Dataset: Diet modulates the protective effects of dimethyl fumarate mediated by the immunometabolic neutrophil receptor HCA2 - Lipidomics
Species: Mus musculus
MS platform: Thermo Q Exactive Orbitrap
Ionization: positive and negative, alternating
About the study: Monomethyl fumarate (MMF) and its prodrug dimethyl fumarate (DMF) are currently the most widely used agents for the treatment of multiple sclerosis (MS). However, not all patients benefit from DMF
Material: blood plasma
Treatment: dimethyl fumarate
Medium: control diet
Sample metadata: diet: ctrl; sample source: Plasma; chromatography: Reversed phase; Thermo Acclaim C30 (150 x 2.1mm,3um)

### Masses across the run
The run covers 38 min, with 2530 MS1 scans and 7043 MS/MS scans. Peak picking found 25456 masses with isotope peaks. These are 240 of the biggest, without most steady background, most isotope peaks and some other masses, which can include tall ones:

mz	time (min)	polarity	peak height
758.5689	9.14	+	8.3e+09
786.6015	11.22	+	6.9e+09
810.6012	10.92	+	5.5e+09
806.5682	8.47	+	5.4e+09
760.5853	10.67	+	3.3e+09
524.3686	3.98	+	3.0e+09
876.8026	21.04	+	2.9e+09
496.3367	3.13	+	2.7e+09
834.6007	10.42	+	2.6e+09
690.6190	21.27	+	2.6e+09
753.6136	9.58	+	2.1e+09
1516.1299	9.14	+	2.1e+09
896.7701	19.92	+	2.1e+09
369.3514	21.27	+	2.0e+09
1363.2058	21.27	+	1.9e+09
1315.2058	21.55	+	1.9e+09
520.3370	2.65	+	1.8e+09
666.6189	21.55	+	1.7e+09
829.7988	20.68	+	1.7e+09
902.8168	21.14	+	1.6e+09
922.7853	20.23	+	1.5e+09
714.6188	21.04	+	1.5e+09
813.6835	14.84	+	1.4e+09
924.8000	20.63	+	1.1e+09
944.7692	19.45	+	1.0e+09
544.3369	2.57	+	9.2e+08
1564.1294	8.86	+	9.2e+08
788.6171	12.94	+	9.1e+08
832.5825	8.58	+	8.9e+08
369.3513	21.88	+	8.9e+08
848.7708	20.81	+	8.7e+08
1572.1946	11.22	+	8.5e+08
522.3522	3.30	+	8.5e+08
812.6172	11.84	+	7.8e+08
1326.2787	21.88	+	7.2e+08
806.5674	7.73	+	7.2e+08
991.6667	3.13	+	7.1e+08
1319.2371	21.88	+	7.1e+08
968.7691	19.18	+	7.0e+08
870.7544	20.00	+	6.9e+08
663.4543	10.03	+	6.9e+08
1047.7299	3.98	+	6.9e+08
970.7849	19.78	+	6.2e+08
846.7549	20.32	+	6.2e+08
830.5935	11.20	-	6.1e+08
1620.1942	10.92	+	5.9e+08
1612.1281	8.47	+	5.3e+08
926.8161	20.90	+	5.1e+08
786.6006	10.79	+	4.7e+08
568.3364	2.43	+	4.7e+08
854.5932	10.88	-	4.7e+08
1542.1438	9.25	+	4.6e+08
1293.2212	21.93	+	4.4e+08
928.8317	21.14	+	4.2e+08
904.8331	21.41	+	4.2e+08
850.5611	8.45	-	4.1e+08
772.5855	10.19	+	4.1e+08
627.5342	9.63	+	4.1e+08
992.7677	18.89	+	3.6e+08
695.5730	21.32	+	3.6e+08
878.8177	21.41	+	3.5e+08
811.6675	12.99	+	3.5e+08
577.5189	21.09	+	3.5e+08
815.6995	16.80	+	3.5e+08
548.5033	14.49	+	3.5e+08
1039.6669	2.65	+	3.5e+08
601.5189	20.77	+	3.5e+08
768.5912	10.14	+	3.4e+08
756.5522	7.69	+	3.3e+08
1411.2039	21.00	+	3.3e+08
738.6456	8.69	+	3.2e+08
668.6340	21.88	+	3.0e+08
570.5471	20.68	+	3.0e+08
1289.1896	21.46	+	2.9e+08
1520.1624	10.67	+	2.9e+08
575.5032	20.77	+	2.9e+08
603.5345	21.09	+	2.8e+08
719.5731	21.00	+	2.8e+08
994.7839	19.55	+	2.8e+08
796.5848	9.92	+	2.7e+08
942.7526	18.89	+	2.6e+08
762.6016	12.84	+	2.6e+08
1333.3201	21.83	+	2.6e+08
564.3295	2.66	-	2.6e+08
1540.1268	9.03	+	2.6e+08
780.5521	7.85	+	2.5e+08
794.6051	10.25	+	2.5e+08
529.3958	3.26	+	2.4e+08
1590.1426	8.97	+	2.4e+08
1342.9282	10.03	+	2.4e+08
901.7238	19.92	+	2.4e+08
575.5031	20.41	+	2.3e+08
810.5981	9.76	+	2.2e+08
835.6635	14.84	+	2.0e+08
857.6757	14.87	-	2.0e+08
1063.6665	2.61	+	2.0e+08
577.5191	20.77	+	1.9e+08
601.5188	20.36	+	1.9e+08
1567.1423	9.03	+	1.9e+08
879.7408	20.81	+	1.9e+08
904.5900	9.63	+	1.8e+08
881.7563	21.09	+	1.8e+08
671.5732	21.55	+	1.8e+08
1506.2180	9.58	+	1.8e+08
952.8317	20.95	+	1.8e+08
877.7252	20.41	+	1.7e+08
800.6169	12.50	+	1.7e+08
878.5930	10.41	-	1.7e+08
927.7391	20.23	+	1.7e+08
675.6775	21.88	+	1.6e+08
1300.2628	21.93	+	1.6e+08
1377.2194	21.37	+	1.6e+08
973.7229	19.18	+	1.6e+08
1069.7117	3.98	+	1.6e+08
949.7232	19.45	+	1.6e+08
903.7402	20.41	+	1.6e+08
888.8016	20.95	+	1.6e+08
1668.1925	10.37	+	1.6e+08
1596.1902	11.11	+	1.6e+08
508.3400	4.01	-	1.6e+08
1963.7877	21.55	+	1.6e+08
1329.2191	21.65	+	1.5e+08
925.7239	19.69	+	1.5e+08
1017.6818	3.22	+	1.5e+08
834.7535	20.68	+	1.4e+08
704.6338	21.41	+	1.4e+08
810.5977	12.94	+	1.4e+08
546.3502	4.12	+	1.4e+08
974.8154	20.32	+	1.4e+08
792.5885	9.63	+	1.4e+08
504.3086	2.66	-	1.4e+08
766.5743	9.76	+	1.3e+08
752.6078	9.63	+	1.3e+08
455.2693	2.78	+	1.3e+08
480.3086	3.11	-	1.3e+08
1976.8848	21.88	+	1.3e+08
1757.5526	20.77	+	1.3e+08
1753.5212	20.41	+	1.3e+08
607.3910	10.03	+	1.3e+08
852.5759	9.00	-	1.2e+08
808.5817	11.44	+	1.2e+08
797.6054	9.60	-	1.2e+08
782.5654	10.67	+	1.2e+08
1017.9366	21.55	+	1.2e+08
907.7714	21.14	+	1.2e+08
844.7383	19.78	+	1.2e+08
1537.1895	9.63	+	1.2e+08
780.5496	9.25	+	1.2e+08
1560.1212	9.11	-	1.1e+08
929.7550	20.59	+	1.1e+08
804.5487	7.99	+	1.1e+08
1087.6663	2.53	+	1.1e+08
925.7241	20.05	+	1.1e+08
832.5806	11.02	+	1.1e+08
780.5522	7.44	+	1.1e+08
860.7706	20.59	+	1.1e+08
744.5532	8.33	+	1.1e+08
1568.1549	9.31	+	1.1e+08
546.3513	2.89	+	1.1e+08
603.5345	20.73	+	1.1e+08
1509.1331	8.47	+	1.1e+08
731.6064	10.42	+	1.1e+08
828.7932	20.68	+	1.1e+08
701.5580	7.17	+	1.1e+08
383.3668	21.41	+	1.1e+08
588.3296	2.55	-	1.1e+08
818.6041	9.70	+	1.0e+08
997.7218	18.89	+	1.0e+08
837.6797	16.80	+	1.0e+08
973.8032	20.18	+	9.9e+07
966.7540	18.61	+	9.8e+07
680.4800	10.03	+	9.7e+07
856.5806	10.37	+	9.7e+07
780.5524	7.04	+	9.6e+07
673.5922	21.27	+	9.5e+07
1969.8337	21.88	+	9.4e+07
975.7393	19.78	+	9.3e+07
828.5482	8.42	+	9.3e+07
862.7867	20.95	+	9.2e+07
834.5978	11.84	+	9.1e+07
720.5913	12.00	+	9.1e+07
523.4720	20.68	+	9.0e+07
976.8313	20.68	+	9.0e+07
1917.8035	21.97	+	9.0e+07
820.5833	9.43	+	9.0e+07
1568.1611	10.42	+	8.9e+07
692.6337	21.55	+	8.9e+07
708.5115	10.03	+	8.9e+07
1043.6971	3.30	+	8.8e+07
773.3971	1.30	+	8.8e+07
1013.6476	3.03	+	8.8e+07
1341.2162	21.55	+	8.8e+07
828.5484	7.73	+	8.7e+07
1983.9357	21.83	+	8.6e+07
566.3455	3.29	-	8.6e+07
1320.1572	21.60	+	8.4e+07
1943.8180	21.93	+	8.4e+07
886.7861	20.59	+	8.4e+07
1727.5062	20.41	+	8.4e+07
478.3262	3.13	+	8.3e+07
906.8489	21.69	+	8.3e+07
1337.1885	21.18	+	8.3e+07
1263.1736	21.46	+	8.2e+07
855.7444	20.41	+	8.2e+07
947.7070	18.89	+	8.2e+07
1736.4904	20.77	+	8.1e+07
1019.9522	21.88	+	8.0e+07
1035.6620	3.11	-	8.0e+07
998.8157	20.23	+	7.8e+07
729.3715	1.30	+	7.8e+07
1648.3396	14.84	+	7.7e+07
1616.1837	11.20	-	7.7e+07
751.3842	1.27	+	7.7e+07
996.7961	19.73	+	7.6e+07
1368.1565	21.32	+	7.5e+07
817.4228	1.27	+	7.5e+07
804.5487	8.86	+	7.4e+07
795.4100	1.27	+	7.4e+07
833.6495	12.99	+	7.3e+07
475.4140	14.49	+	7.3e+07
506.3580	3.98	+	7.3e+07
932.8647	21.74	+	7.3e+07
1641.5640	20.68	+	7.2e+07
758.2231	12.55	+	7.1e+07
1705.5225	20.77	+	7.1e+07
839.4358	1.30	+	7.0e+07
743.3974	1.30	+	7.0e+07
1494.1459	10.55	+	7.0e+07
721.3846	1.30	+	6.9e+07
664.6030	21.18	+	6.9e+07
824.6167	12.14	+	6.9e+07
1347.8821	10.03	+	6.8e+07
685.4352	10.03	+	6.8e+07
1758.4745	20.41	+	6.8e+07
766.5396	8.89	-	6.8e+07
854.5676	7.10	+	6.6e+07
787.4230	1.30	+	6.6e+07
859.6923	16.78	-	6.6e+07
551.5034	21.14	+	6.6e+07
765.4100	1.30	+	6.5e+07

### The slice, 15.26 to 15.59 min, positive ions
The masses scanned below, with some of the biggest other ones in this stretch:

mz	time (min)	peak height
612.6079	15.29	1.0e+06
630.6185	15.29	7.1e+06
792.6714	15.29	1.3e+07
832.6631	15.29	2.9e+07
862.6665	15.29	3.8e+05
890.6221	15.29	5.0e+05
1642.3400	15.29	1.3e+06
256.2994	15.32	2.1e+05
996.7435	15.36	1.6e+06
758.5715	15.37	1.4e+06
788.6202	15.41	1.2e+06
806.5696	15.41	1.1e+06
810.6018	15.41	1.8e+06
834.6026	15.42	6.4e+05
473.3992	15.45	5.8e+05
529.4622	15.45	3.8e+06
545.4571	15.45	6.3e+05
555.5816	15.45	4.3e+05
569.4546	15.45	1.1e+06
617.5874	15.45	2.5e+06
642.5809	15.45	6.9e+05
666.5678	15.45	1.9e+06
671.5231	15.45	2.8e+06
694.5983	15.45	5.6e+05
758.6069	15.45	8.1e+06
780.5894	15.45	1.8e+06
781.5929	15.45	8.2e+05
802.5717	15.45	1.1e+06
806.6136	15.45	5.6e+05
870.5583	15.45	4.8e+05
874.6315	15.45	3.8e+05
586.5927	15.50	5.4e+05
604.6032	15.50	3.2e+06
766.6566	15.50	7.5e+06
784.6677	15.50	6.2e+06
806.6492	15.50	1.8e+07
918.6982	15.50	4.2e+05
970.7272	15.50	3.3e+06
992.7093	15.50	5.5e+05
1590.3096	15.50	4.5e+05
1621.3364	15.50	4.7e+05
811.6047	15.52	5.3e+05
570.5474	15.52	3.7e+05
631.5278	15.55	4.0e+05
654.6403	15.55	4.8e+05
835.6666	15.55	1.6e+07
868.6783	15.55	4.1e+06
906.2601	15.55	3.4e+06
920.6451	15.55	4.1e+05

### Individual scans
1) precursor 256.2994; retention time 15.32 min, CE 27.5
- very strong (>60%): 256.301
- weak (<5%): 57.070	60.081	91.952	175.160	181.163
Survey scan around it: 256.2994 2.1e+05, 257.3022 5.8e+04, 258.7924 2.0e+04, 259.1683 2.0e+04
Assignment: Composition C17H38N+; not identified further.

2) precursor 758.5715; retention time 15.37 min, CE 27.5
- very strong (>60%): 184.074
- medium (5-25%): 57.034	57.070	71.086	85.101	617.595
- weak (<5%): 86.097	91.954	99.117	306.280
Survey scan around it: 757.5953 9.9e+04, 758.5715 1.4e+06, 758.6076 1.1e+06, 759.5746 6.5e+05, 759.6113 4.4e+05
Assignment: Lipid: PC 34:2 (C42H80NO8P, [M+H]+). Sum composition; the individual chains are not resolved.
Peaks:
m/z 57.034 C3H5O+
m/z 57.070 C4H9+
m/z 71.086 C5H11+
m/z 85.101 C6H13+
m/z 184.074 C5H15NO4P+

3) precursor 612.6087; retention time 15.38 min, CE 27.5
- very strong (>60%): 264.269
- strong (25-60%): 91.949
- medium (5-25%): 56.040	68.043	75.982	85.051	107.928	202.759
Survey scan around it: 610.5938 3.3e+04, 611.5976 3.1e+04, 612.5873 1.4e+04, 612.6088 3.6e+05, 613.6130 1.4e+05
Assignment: Tentatively the lipid Cer 42:2;O2 (C42H81NO3, [M+H-2H2O]+). This ion alone may not settle the call. Confidence 0.53.
Peaks:
m/z 264.269 C18H34N+

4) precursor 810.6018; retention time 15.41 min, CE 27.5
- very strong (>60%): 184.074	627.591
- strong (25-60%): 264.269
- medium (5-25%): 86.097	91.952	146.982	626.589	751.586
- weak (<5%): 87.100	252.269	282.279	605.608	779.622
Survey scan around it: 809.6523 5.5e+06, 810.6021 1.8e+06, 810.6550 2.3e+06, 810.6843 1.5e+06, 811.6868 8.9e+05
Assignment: Ion formula probably C44H86NNaO8P+. This ion alone may not settle the call. Confidence 0.81. The spectrum may be mixed.
Peaks:
m/z 86.097 C5H12N+
m/z 146.982 C2H5NaO4P+
m/z 264.269 C18H34N+
m/z 282.279 C18H36NO+
m/z 627.591 C39H79O5+

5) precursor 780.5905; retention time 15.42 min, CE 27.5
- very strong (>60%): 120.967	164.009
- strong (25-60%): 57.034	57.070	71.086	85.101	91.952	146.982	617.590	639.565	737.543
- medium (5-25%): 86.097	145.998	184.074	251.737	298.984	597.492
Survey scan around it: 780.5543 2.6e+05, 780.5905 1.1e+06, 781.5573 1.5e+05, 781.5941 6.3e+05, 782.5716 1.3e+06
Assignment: Ion formula probably C43H84NNaO7P+. Confidence 0.76.
Peaks:
m/z 57.034 C3H5O+
m/z 57.070 C4H9+
m/z 71.086 C5H11+
m/z 85.101 C6H13+
m/z 86.097 C5H12N+
m/z 145.998 C2H6NNaO3P+
m/z 146.982 C2H5NaO4P+
m/z 164.009 C2H8NNaO4P+
m/z 737.543 C41H79NaO7P+ (C2H5N lost)

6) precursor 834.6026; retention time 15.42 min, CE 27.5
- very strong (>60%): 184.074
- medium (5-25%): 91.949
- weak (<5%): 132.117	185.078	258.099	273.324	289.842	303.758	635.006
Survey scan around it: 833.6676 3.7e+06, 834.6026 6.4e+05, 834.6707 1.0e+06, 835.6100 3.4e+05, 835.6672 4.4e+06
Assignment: C48H85NO8P+; most likely C48H84NO8P as [M+H]+. No structure assigned. Confidence 0.86. Likely class: Glycerophospholipids. The spectrum may be mixed.
Peaks:
m/z 184.074 C5H15NO4P+

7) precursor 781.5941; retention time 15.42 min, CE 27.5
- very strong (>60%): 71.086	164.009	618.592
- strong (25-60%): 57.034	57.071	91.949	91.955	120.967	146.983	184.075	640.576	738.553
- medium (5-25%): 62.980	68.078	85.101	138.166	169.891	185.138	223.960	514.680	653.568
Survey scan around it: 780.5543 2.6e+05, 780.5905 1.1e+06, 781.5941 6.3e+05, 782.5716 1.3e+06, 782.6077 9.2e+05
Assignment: Ion formula probably C43H84NNaO7P+. The selected precursor is its M+1 isotope peak. Confidence 0.74.

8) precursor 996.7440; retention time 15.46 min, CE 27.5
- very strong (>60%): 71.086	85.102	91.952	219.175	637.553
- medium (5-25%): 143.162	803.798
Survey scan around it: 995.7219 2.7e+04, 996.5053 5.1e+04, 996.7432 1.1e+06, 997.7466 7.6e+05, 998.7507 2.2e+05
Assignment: By mass alone: 85.102 C6H13+, 71.086 C5H11+. No confident formula. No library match.

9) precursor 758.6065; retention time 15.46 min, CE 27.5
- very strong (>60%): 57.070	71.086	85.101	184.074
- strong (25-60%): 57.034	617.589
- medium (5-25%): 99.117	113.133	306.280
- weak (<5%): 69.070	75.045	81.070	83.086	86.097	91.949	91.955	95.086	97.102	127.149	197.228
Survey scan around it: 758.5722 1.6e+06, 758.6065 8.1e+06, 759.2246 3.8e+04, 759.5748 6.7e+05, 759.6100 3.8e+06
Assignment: Ion formula probably C43H85NO7P+. Confidence 0.74. Likely class: Glycerophospholipids. This ion alone may not settle the call.
Peaks:
m/z 57.034 C3H5O+
m/z 57.070 C4H9+
m/z 71.086 C5H11+
m/z 85.101 C6H13+
m/z 97.102 C7H13+
m/z 99.117 C7H15+
m/z 113.133 C8H17+
m/z 184.074 C5H15NO4P+
m/z 306.280 C20H36NO+
m/z 617.589 C41H77O3+

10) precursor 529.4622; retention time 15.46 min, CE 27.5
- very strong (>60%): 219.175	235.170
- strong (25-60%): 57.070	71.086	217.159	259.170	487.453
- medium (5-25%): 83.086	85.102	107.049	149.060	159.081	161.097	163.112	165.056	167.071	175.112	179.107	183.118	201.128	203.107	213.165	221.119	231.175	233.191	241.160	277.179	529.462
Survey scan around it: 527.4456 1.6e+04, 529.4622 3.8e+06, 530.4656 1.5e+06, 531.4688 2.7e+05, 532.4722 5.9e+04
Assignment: Ion formula probably C35H61O3+. Confidence 0.69.
Peaks:
m/z 57.070 C4H9+
m/z 71.086 C5H11+
m/z 83.086 C6H11+
m/z 85.102 C6H13+
m/z 107.049 C7H7O+
m/z 149.060 C9H9O2+
m/z 159.081 C11H11O+
m/z 161.097 C11H13O+
m/z 163.112 C11H15O+
m/z 165.056 C9H9O3+
m/z 167.071 C9H11O3+
m/z 175.112 C12H15O+
m/z 179.107 C11H15O2+
m/z 183.118 C14H15+
m/z 201.128 C14H17O+
m/z 203.107 C13H15O2+
m/z 213.165 C16H21+
m/z 217.159 C15H21O+
m/z 219.175 C15H23O+
m/z 221.119 C13H17O3+
m/z 231.175 C16H23O+
m/z 233.191 C16H25O+
m/z 235.170 C15H23O2+
m/z 241.160 C17H21O+
m/z 259.170 C17H23O2+
m/z 277.179 C17H25O3+
m/z 487.453 C33H59O2+ (C2H2O lost)
m/z 529.462 C35H61O3+ (precursor)

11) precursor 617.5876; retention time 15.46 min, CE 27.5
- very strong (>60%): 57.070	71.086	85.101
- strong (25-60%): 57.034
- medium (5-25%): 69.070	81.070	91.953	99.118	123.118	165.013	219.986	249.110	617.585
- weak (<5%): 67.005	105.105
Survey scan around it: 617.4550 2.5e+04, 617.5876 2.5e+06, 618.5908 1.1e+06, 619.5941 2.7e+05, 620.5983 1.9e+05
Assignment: Comes out with scan 9, which has this ion among its fragments, so it may be a piece formed before the scan. Without that clue: Ranked ion formulas (unconfirmed): C41H77O3+ 0.90. Top candidate: [M+H]+ of C41H76O3. Under C41H77O3+: assigned product ions: 123.118 C9H15+, 99.118 C7H15+, 85.101 C6H13+, 81.070 C6H9+, 71.086 C5H11+, 69.070 C5H9+, 57.070 C4H9+, 57.034 C3H5O+. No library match.

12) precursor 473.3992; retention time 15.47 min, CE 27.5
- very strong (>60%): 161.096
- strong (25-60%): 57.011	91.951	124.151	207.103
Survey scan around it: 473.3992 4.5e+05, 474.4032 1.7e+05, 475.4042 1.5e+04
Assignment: [M+H]+ of C31H52O3; a weak lead is alpha-TOCHOPHERYL ACETATE, CC(=O)Oc1c(C)c(C)c2c(c1C)CCC(C)(CCCC(C)CCCC(C)CCCC(C)C)O2 or something close to it. Confidence 0.52.
Peaks:
m/z 161.096 C11H13O+
m/z 207.103 C12H15O3+
Ranked candidates for C31H52O3 [M+H]+:
alpha-TOCHOPHERYL ACETATE, CC(=O)Oc1c(C)c(C)c2c(c1C)CCC(C)(CCCC(C)CCCC(C)CCCC(C)C)O2: 0.47
CC(=CCCC(C)CCCC(C)CCCC(C)C)CCc1c(C)c(CC(=O)O)c(C)c(C)c1O: 0.06
C=C(CCCC(C)CCCC(C)CCCC(C)C)CCc1c(C)c(CC(=O)O)c(C)c(C)c1O: 0.05
CC(=CCCC(C)CCCC(C)CCCC(C)C)CCc1c(C)c(C(C)C(=O)O)cc(C)c1O: 0.03
something else: 0.39

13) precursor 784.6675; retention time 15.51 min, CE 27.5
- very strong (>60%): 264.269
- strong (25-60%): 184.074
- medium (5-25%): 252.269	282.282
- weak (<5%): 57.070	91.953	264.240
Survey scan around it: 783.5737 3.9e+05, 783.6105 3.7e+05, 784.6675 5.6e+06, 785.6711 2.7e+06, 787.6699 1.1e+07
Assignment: Level 3: HexCer 18:1;O2/22:0 | C46H89NO8 | [M+H]+.
Peaks:
m/z 252.269 C17H34N+
m/z 264.269 C18H34N+
m/z 282.282 C18H36NO+

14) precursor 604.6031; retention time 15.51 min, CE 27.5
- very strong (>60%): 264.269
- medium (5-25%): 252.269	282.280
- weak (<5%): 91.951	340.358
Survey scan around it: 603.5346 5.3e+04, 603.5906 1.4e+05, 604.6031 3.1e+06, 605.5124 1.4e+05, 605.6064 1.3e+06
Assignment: ceramide; Cer 18:1;O2/22:0; C40H79NO3; [M+H-H2O]+.
Peaks:
m/z 252.269 C17H34N+
m/z 264.269 C18H34N+
m/z 282.280 C18H36NO+

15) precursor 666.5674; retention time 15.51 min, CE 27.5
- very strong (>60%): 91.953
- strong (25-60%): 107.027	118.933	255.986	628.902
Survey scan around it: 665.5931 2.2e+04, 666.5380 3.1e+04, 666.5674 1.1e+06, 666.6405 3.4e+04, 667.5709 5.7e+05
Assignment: Reads as inorganic or metal-containing ion. Confidence 0.65.

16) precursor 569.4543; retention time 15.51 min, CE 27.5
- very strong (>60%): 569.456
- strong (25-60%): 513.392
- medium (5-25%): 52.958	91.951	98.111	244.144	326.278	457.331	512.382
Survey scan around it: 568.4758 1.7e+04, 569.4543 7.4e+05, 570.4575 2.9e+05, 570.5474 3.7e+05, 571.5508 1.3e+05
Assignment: Ion formula probably C35H62NaO4+. Confidence 0.54.
Peaks:
m/z 244.144 C14H21NaO2+•
m/z 457.331 C27H46NaO4+
m/z 512.382 C31H53NaO4+•
m/z 513.392 C31H54NaO4+ (C4H8 lost)
m/z 569.456 C35H62NaO4+ (precursor)

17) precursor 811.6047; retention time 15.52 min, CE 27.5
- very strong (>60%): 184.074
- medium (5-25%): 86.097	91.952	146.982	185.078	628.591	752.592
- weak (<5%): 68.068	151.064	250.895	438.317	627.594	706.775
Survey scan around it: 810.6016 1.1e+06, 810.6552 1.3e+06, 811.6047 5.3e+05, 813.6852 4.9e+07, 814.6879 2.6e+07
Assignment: Likely the lipid PC 38:4 (C46H84NO8P, [M+H]+). The selected precursor is its M+1 isotope peak. Confidence 0.89.

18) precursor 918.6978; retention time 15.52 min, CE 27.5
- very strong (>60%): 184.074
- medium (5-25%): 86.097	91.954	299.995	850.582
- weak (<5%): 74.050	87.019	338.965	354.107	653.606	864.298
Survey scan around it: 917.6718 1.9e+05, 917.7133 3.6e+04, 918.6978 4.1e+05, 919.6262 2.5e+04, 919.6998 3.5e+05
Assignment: Level 3: PC 46:6 | C54H96NO8P | [M+H]+.
Peaks:
m/z 86.097 C5H12N+
m/z 184.074 C5H15NO4P+

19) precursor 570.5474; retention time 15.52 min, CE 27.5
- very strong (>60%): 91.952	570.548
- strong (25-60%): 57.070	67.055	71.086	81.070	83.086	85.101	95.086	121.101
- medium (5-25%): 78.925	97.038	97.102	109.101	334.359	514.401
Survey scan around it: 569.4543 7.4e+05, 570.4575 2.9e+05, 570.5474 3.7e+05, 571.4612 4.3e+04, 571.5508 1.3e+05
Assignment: By mass alone: 121.101 C9H13+, 109.101 C8H13+, 97.102 C7H13+, 95.086 C7H11+, 85.101 C6H13+, 83.086 C6H11+, 81.070 C6H9+, 71.086 C5H11+, 67.055 C5H7+, 57.070 C4H9+. No confident formula. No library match.

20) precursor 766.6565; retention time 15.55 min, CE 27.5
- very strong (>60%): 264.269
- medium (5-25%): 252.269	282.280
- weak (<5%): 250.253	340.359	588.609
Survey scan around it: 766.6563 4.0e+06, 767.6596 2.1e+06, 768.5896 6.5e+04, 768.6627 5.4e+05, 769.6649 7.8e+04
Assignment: C46H88NO7+; most likely C46H89NO8 as [M+H-H2O]+. No structure assigned. Confidence 0.99. Likely class: Sphingolipids.
Peaks:
m/z 252.269 C17H34N+
m/z 264.269 C18H34N+
m/z 282.280 C18H36NO+

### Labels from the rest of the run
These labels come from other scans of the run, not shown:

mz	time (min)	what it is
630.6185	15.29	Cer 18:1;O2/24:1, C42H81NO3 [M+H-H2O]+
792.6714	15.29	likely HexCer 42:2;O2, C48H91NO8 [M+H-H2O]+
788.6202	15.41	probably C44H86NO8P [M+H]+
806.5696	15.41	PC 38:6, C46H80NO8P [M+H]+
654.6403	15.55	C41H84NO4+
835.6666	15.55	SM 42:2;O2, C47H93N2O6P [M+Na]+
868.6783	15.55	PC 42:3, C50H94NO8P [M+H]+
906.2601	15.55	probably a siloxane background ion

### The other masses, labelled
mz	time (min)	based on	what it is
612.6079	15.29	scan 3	tentatively Cer 42:2;O2, C42H81NO3 [M+H-2H2O]+
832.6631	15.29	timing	probably [M+Na]+ of the molecule that gives 792.6714 (likely HexCer 42:2;O2)
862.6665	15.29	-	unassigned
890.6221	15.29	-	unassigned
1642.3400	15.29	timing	probably [2M+Na]+ of the molecule that gives 792.6714 (likely HexCer 42:2;O2)
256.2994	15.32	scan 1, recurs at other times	probably C17H38N+ (perhaps background, or a peak's tail)
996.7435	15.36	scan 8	unassigned
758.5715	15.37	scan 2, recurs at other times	PC 34:2, C42H80NO8P [M+H]+ (perhaps background, or a peak's tail)
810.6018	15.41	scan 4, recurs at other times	tentatively C44H86NNaO8P+ (the spectrum may be mixed) (perhaps background, or a peak's tail)
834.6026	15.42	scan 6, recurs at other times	probably C48H84NO8P [M+H]+ (the spectrum may be mixed) (perhaps background, or a peak's tail)
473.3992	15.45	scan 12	tentatively alpha-TOCHOPHERYL ACETATE or an isomer, C31H52O3 [M+H]+
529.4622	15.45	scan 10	tentatively C35H61O3+
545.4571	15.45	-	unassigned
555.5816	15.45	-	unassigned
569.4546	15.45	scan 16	tentatively C35H62NaO4+
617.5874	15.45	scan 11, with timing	probably an in-source fragment of the molecule that gives 758.6069 (tentatively C43H85NO7P+)
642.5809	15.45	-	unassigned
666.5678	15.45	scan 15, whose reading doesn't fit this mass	unassigned
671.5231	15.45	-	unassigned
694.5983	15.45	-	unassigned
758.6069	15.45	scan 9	tentatively C43H85NO7P+
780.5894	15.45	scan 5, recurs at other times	tentatively C43H84NNaO7P+ (perhaps background, or a peak's tail)
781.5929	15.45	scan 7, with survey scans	probably an isotope peak of 780.5894
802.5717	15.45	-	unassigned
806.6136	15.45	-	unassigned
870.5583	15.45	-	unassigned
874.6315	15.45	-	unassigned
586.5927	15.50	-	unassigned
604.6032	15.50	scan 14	Cer 18:1;O2/22:0, C40H79NO3 [M+H-H2O]+
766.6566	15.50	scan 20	probably C46H89NO8 [M+H-H2O]+
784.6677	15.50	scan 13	HexCer 18:1;O2/22:0, C46H89NO8 [M+H]+
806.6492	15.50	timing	probably [M+Na]+ of the molecule that gives 784.6677 (HexCer 18:1;O2/22:0)
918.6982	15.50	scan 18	PC 46:6, C54H96NO8P [M+H]+
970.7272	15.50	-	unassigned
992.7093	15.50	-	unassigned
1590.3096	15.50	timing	probably [2M+Na]+ of the molecule that gives 784.6677 (HexCer 18:1;O2/22:0)
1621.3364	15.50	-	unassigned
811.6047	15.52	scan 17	perhaps an isotope peak of C46H85NO8P+
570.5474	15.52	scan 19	unassigned
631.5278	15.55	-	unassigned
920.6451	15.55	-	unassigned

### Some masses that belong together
- At 15.29 min, 3 masses probably come from one molecule, likely HexCer 42:2;O2 (C48H91NO8): 792.6714 [M+H-H2O]+, 832.6631 [M+Na]+ and 1642.3400 [2M+Na]+.
- At 15.50 min, 3 masses probably come from one molecule, HexCer 18:1;O2/22:0 (C46H89NO8): 784.6677 [M+H]+, 806.6492 [M+Na]+ and 1590.3096 [2M+Na]+.